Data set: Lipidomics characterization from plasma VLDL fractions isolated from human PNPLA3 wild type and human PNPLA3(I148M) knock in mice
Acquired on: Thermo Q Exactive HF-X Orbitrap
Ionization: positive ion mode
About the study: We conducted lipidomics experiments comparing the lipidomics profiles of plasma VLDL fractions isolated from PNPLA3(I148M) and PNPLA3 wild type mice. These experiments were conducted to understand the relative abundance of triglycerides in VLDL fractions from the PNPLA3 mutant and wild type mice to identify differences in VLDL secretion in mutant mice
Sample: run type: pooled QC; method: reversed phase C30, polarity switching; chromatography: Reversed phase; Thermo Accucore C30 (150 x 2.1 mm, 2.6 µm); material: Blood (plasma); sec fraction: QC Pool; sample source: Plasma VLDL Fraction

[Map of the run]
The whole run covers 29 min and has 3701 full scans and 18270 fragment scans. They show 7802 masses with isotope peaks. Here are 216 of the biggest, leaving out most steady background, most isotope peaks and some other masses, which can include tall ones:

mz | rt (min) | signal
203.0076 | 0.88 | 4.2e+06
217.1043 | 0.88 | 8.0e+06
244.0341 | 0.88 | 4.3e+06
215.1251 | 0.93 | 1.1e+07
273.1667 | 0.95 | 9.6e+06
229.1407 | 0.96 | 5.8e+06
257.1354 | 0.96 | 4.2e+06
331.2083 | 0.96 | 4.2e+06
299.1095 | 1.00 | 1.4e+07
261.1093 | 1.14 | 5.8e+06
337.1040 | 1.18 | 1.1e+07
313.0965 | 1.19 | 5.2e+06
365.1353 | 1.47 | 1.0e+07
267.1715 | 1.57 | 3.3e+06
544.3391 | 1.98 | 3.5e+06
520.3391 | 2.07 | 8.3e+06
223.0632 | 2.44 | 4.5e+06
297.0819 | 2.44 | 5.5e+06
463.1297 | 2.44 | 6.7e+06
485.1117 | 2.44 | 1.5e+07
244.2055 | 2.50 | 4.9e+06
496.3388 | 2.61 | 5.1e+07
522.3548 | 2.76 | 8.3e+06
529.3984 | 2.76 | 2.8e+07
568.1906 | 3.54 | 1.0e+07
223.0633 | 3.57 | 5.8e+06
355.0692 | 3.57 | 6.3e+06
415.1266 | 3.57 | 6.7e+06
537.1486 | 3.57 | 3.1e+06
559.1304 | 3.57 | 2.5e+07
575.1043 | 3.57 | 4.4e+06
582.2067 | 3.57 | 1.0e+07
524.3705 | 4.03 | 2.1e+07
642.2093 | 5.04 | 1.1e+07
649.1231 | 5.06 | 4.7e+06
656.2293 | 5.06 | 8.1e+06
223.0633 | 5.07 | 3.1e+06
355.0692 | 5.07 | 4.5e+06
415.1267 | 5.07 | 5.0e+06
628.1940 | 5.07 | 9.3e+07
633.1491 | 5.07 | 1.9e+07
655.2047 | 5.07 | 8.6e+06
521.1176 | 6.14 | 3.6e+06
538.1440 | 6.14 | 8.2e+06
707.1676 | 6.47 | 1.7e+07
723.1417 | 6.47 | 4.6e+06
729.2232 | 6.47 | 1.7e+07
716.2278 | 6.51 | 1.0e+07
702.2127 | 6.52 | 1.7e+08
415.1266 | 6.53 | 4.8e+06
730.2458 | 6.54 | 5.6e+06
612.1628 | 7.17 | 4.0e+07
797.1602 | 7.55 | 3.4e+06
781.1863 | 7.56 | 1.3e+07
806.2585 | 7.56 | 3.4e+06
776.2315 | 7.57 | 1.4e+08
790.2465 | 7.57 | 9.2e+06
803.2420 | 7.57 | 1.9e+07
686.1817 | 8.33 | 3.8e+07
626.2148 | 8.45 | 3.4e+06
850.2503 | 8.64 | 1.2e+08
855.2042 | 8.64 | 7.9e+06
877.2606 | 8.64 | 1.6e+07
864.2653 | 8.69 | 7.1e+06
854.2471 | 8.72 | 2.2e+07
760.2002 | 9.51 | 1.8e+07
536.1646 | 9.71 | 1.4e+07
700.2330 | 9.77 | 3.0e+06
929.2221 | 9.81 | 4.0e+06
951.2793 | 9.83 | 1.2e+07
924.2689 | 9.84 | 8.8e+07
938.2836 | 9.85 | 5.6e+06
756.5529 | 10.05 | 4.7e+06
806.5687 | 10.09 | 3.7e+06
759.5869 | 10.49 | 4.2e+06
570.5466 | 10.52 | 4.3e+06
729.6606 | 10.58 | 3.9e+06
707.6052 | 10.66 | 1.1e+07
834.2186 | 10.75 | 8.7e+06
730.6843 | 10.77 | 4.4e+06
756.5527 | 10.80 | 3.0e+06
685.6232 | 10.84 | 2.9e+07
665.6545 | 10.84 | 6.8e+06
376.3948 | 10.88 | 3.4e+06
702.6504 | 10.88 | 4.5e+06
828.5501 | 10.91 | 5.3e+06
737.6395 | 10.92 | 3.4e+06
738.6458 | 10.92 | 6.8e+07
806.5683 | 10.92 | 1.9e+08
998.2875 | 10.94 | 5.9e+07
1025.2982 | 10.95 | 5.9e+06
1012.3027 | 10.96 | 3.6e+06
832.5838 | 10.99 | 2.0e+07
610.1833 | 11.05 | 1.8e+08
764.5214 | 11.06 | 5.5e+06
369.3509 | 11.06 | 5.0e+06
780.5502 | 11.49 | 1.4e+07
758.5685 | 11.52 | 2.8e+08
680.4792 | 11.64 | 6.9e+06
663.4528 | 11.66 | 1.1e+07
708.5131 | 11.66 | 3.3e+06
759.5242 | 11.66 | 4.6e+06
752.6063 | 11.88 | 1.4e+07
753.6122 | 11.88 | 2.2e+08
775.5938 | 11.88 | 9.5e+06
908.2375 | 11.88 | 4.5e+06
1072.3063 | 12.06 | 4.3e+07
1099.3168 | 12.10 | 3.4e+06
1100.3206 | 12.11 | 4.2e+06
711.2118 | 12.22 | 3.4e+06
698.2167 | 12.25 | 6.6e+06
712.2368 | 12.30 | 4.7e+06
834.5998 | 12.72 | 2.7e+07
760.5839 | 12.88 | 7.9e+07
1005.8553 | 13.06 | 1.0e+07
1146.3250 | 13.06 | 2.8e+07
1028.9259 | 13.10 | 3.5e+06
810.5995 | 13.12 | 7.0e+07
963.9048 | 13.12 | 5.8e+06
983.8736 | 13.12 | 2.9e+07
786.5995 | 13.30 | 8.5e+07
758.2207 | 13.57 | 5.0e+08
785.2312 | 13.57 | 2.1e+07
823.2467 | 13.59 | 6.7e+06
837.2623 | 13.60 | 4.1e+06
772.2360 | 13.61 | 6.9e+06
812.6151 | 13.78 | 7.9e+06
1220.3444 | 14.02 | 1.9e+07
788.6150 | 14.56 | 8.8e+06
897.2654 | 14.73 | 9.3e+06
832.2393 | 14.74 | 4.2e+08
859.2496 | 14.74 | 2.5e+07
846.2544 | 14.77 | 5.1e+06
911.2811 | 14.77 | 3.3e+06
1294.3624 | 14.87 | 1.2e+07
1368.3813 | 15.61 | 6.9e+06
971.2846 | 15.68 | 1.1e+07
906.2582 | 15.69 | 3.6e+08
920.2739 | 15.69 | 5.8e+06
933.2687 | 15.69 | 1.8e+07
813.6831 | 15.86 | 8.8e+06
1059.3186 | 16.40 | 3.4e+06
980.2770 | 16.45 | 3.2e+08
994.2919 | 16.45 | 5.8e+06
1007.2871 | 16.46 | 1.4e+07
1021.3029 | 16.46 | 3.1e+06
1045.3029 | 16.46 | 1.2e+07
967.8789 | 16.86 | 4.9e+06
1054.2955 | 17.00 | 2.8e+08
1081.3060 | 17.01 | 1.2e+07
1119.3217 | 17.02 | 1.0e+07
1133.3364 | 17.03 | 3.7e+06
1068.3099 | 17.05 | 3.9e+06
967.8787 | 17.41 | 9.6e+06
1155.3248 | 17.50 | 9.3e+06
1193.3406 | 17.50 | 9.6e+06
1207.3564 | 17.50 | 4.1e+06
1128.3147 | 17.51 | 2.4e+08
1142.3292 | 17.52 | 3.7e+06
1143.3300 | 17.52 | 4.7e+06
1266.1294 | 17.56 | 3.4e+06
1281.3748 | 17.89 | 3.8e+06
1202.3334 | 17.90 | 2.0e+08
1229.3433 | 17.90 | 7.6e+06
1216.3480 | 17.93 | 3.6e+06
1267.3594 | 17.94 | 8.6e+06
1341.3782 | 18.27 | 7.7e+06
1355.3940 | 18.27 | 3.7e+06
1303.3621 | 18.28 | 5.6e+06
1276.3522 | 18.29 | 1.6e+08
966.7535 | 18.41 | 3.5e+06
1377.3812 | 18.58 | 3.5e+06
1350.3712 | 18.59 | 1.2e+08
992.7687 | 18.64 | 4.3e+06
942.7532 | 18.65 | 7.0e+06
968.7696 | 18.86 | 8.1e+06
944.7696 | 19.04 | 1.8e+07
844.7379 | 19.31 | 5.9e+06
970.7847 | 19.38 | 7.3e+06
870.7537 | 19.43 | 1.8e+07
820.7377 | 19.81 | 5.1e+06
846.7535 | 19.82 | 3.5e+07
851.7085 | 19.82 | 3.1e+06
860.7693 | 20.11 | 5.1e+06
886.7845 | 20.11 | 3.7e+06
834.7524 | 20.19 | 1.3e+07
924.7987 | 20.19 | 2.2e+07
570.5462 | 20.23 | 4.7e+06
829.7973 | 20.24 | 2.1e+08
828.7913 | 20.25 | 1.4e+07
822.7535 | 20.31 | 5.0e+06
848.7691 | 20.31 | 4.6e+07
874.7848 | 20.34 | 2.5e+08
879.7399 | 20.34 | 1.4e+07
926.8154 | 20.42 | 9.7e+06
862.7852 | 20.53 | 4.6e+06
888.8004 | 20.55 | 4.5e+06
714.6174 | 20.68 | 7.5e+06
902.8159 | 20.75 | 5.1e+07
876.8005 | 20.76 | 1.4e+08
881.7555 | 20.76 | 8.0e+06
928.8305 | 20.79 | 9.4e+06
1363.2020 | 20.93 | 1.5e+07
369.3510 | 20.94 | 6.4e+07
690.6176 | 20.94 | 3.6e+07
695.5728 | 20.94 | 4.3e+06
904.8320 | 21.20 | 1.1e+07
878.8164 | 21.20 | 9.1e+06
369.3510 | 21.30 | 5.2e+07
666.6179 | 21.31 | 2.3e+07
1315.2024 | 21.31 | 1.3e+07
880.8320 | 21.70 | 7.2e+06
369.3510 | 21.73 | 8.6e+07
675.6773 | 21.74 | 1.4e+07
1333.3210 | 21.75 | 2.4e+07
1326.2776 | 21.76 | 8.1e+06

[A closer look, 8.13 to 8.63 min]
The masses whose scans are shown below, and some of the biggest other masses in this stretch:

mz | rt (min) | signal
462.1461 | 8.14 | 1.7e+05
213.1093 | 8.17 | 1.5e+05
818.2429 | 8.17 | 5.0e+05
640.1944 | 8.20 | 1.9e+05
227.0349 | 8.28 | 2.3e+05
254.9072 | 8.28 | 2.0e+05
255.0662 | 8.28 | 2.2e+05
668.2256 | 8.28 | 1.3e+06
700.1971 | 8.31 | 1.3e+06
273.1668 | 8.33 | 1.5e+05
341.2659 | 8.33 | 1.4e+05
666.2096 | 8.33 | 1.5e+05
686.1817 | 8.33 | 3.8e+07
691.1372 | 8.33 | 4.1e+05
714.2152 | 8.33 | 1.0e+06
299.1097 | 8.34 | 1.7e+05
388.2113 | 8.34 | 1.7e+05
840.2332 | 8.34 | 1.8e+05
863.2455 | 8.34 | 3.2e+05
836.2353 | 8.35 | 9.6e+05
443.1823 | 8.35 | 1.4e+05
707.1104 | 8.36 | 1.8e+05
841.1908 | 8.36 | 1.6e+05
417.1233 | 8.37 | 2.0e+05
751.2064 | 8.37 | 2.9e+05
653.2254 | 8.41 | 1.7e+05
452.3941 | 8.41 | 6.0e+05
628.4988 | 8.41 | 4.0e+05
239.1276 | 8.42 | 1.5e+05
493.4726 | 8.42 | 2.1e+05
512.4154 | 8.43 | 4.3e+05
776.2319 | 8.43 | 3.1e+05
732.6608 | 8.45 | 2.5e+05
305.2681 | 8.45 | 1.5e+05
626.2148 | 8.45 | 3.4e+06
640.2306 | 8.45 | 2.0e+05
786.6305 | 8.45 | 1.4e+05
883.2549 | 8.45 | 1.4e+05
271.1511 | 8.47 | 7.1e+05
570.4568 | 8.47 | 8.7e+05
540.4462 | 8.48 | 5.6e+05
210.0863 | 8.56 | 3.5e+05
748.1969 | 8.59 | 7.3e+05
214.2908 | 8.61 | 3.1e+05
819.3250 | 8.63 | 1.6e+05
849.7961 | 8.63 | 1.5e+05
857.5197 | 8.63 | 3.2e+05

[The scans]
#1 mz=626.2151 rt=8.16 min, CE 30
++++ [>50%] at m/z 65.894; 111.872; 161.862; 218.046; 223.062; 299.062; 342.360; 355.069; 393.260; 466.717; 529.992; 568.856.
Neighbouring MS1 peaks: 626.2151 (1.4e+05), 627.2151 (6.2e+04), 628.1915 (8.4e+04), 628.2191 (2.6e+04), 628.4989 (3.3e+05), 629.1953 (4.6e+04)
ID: Reads as siloxane background ion. A better scan would help confirm this.

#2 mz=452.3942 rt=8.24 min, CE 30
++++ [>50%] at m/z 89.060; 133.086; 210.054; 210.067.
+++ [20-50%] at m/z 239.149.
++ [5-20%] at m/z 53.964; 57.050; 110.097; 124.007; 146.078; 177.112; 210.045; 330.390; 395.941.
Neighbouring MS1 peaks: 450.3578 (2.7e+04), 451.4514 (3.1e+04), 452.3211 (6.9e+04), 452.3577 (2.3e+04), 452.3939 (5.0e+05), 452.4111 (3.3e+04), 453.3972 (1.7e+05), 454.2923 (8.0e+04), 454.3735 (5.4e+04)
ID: Ion formula probably C24H54NO6+. The call may need more than this one scan.
Annotated peaks: m/z 239.149 C10H23O6+
Candidates for C24H50O6 [M+NH4]+, with the chance of each: CCCCCCCCCCCCCCOCCOCCOCCOCCOCCO (0.39); none of these (0.61)

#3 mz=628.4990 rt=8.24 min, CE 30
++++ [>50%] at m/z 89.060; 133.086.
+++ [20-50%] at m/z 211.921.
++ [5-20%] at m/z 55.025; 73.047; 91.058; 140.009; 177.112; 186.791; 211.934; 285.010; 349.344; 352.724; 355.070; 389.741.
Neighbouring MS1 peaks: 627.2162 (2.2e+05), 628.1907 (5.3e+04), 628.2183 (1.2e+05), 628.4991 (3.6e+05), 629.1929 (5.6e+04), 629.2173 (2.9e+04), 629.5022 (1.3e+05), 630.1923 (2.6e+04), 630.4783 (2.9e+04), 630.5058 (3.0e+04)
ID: Ion formula probably C32H70NO10+. The call may need more than this one scan.
Annotated peaks: m/z 89.060 C4H9O2+; m/z 133.086 C6H13O3+; m/z 177.112 C8H17O4+
Candidates for C32H66O10 [M+NH4]+, with the chance of each: CCCCCCCCOCC(C)OCC(C)OCC(C)OCC(C)OCC(C)OCC(C)OCCOCCOCCO (in silico) (0.15); none of these (0.85)

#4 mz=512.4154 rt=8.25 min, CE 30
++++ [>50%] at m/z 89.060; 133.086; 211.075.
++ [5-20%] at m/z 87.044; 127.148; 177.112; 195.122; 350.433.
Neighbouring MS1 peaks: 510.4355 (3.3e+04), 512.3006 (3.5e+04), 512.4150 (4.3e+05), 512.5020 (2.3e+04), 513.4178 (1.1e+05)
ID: [M+NH4]+ of C26H54O8; a weak lead is Dodecylheptaglycol, CCCCCCCCCCCCOCCOCCOCCOCCOCCOCCOCCO or something close to it.
Annotated peaks: m/z 87.044 C4H7O2+; m/z 89.060 C4H9O2+; m/z 127.148 C9H19+; m/z 133.086 C6H13O3+; m/z 177.112 C8H17O4+; m/z 195.122 C8H19O5+
Candidates for C26H54O8 [M+NH4]+, with the chance of each: Dodecylheptaglycol, CCCCCCCCCCCCOCCOCCOCCOCCOCCOCCOCCO (0.33); none of these (0.67)

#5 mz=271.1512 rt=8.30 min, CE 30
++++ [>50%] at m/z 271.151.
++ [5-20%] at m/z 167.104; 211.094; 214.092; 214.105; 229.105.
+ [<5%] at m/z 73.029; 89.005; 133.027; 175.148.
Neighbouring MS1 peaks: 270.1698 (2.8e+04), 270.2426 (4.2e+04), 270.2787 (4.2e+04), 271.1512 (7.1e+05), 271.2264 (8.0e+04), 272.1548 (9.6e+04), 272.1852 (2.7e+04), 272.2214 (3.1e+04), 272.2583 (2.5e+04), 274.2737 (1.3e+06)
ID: Mass differences fit C3H6 to 229.105. Small ions: 73.029 C3H5O2+.

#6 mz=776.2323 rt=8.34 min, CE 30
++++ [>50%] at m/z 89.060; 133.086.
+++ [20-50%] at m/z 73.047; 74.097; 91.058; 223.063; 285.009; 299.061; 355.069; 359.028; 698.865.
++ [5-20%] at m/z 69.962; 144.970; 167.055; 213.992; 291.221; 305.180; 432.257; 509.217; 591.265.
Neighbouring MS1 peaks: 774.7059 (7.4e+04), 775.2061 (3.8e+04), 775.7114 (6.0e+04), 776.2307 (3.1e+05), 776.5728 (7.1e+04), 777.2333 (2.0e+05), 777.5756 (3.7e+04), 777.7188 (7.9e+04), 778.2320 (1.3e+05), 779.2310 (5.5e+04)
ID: Small ions: 133.086 C6H13O3+, 89.060 C4H9O2+, 74.097 C4H12N+. Often a marker: 133.086 (polyethylene glycol unit), 89.060 (polyethylene glycol unit); isomers are possible.

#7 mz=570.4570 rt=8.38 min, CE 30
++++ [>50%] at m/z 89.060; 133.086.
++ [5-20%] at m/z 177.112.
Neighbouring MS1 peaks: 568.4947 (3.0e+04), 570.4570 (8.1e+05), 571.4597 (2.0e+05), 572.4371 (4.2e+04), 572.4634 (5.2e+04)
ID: Likely formula C29H60O9 ([M+NH4]+, ion C29H64NO9+).
Annotated peaks: m/z 89.060 C4H9O2+; m/z 133.086 C6H13O3+; m/z 177.112 C8H17O4+
Candidates for C29H60O9 [M+NH4]+, with the chance of each: CCCCCCCCCCCC(C)OCCOCCOCCOCCOCCOCCOCCOCCO (0.26); CCCCCCCCCCCCCOCCOCCOCCOCCOCCOCCOCCOCCO (0.14); CCCCCCCCCCC(CC)OCCOCCOCCOCCOCCOCCOCCOCCO (in silico) (0.04); CCCCCCC(CCCCCC)OCCOCCOCCOCCOCCOCCOCCOCCO (in silico) (0.03); none of these (0.53)

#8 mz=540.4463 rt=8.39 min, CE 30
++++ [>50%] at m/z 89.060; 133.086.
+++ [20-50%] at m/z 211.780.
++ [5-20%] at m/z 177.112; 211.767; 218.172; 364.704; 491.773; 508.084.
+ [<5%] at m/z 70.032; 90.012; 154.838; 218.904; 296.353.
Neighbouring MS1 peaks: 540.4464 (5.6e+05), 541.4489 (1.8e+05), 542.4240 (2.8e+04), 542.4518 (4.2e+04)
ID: Ion formula probably C28H62NO8+. The call may need more than this one scan.
Candidates for C28H58O8 [M+NH4]+, with the chance of each: Poly THF n7, OCCCCOCCCCOCCCCOCCCCOCCCCOCCCCOCCCCO (0.16); none of these (0.84)

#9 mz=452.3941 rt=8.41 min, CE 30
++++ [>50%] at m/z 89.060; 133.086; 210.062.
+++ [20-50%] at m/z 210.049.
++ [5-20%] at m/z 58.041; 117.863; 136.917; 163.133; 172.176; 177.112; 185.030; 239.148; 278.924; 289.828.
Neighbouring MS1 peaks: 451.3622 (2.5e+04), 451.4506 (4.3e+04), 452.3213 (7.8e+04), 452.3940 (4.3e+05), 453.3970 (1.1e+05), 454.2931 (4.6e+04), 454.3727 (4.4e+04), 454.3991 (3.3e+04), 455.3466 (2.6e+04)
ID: Ion formula probably C24H54NO6+. The call may need more than this one scan.
Annotated peaks: m/z 163.133 C8H19O3+; m/z 239.148 C10H23O6+
Candidates for C24H50O6 [M+NH4]+, with the chance of each: CCCCCCCCCCCCCCOCCOCCOCCOCCOCCO (0.39); none of these (0.61)

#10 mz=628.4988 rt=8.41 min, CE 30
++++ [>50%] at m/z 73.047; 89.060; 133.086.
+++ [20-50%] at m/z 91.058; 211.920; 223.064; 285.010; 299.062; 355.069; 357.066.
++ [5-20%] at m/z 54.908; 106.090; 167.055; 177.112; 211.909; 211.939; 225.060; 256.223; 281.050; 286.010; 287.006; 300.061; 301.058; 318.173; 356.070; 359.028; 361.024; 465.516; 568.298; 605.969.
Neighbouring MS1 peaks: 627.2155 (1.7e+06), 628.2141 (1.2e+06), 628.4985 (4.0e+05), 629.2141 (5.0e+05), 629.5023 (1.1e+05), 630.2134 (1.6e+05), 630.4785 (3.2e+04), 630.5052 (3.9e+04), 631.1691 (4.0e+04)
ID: Ion formula probably C32H70NO10+. The spectrum may be mixed.

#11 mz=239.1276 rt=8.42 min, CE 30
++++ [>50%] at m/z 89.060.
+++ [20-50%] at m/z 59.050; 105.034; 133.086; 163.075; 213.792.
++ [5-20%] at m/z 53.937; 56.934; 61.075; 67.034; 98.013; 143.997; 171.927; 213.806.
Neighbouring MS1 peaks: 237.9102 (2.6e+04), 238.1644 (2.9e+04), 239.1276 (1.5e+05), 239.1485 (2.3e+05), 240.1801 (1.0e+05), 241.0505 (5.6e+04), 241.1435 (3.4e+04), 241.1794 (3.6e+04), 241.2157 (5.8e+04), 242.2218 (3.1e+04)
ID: Likely formula C13H18O4 ([M+H]+, ion C13H19O4+). Class: Benzene and substituted derivatives.
Annotated peaks: m/z 59.050 C3H7O+; m/z 89.060 C4H9O2+; m/z 105.034 C7H5O+; m/z 133.086 C6H13O3+; m/z 163.075 C10H11O2+

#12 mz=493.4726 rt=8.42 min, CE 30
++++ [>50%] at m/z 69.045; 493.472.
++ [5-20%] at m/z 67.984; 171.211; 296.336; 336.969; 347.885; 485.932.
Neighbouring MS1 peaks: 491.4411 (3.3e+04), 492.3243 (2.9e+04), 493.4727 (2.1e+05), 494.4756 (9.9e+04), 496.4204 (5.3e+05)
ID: Small ions: 171.211 C12H27+, 69.045 C3H5N2+. Candidate ion formulas, none certain: C31H61N2O2+, score 0.34.

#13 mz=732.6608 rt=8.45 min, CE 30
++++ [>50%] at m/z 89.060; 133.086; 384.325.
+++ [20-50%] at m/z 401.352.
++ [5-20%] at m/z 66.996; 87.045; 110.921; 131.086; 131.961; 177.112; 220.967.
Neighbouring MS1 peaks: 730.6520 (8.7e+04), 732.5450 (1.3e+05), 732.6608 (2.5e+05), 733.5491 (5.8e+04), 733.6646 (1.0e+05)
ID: Small ions: 133.086 C6H13O3+, 131.086 C10H11+, 89.060 C4H9O2+, 87.045 C4H7O2+. Often a marker: 133.086 (polyethylene glycol unit), 89.060 (polyethylene glycol unit); isomers are possible.

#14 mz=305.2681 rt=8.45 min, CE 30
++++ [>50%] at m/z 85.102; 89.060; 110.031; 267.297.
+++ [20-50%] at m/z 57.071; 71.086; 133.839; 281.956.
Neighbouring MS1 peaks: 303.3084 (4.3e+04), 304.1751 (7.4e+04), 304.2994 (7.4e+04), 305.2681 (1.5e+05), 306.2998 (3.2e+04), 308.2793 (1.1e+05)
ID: Likely formula C17H36O4 ([M+H]+, ion C17H37O4+).
Annotated peaks: m/z 57.071 C4H9+; m/z 71.086 C5H11+; m/z 85.102 C6H13+
Candidates for C17H36O4 [M+H]+, with the chance of each: 2-[2-(2-undecoxyethoxy)ethoxy]ethanol, CCCCCCCCCCCOCCOCCOCCO (0.43); CCCCCCCCCCOCCCOCCOCCO (in silico) (0.04); 2-[2-[2-(8-methyldecoxy)ethoxy]ethoxy]ethanol, CCC(C)CCCCCCCOCCOCCOCCO (0.03); none of these (0.50)

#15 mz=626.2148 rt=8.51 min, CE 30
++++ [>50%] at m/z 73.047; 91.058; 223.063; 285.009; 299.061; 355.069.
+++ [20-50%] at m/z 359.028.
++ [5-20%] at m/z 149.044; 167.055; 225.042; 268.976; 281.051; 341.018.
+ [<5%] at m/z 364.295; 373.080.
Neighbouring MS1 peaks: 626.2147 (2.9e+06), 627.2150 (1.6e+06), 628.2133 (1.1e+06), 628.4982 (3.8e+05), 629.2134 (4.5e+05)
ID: Reads as siloxane background ion.

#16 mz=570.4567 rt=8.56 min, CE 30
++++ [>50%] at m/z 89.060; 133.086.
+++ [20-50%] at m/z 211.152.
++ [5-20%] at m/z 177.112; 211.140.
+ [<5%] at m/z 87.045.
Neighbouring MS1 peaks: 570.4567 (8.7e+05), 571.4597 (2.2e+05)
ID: Likely formula C29H60O9 ([M+NH4]+, ion C29H64NO9+).
Annotated peaks: m/z 87.045 C4H7O2+; m/z 89.060 C4H9O2+; m/z 133.086 C6H13O3+; m/z 177.112 C8H17O4+
Candidates for C29H60O9 [M+NH4]+, with the chance of each: CCCCCCCCCCCC(C)OCCOCCOCCOCCOCCOCCOCCOCCO (0.26); CCCCCCCCCCCCCOCCOCCOCCOCCOCCOCCOCCOCCO (0.14); CCCCCCCCCCC(CC)OCCOCCOCCOCCOCCOCCOCCOCCO (in silico) (0.04); CCCCCCC(CCCCCC)OCCOCCOCCOCCOCCOCCOCCOCCO (in silico) (0.03); none of these (0.53)

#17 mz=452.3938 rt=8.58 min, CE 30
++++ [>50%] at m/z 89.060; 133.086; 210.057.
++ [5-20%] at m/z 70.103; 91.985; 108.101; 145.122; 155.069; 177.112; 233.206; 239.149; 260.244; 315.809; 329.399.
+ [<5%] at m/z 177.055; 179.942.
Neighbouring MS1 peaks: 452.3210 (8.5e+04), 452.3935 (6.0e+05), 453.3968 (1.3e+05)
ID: Ion formula probably C24H54NO6+. The call may need more than this one scan.
Annotated peaks: m/z 145.122 C8H17O2+; m/z 239.149 C10H23O6+
Candidates for C24H50O6 [M+NH4]+, with the chance of each: CCCCCCCCCCCCCCOCCOCCOCCOCCOCCO (0.39); none of these (0.61)

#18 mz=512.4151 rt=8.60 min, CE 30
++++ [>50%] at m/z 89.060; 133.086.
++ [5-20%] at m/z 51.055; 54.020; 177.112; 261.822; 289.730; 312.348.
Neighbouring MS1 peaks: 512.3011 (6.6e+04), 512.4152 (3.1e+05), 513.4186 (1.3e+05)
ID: Likely formula C26H54O8 ([M+NH4]+, ion C26H58NO8+).
Annotated peaks: m/z 89.060 C4H9O2+; m/z 133.086 C6H13O3+; m/z 177.112 C8H17O4+

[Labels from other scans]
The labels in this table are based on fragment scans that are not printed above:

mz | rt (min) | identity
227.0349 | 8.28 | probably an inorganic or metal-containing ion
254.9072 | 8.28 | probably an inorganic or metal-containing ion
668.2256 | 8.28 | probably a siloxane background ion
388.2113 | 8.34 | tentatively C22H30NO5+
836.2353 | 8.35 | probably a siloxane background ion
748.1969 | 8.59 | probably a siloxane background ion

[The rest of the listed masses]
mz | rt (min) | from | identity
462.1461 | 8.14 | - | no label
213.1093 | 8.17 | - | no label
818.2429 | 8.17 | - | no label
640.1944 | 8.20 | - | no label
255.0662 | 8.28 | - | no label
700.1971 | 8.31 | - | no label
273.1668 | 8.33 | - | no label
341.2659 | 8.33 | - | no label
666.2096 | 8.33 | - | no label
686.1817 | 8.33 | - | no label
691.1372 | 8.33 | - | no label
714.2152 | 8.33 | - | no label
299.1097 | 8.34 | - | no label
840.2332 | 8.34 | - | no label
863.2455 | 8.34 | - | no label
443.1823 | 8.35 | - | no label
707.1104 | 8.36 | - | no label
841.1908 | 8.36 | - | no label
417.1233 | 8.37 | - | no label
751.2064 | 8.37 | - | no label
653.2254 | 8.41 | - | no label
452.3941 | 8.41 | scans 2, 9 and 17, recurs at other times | tentatively C24H54NO6+ (perhaps background, or a peak's tail)
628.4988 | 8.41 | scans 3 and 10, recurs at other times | tentatively C32H70NO10+ (perhaps background, or a peak's tail)
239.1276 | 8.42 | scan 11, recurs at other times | probably C13H18O4 [M+H]+ (perhaps background, or a peak's tail)
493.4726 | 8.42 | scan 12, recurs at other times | no label (perhaps background, or a peak's tail)
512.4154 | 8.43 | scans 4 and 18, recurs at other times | tentatively Dodecylheptaglycol or an isomer, C26H54O8 [M+NH4]+, usually a lab contaminant (perhaps background, or a peak's tail)
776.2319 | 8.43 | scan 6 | no label
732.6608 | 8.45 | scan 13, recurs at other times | no label (perhaps background, or a peak's tail)
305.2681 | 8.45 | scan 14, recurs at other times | probably C17H36O4 [M+H]+ (perhaps background, or a peak's tail)
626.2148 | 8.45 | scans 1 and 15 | probably a siloxane background ion
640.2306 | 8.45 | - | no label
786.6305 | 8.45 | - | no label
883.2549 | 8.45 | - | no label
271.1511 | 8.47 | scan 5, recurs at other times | no label (perhaps background, or a peak's tail)
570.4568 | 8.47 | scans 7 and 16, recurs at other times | probably C29H60O9 [M+NH4]+ (perhaps background, or a peak's tail)
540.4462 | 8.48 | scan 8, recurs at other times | tentatively C28H62NO8+ (perhaps background, or a peak's tail)
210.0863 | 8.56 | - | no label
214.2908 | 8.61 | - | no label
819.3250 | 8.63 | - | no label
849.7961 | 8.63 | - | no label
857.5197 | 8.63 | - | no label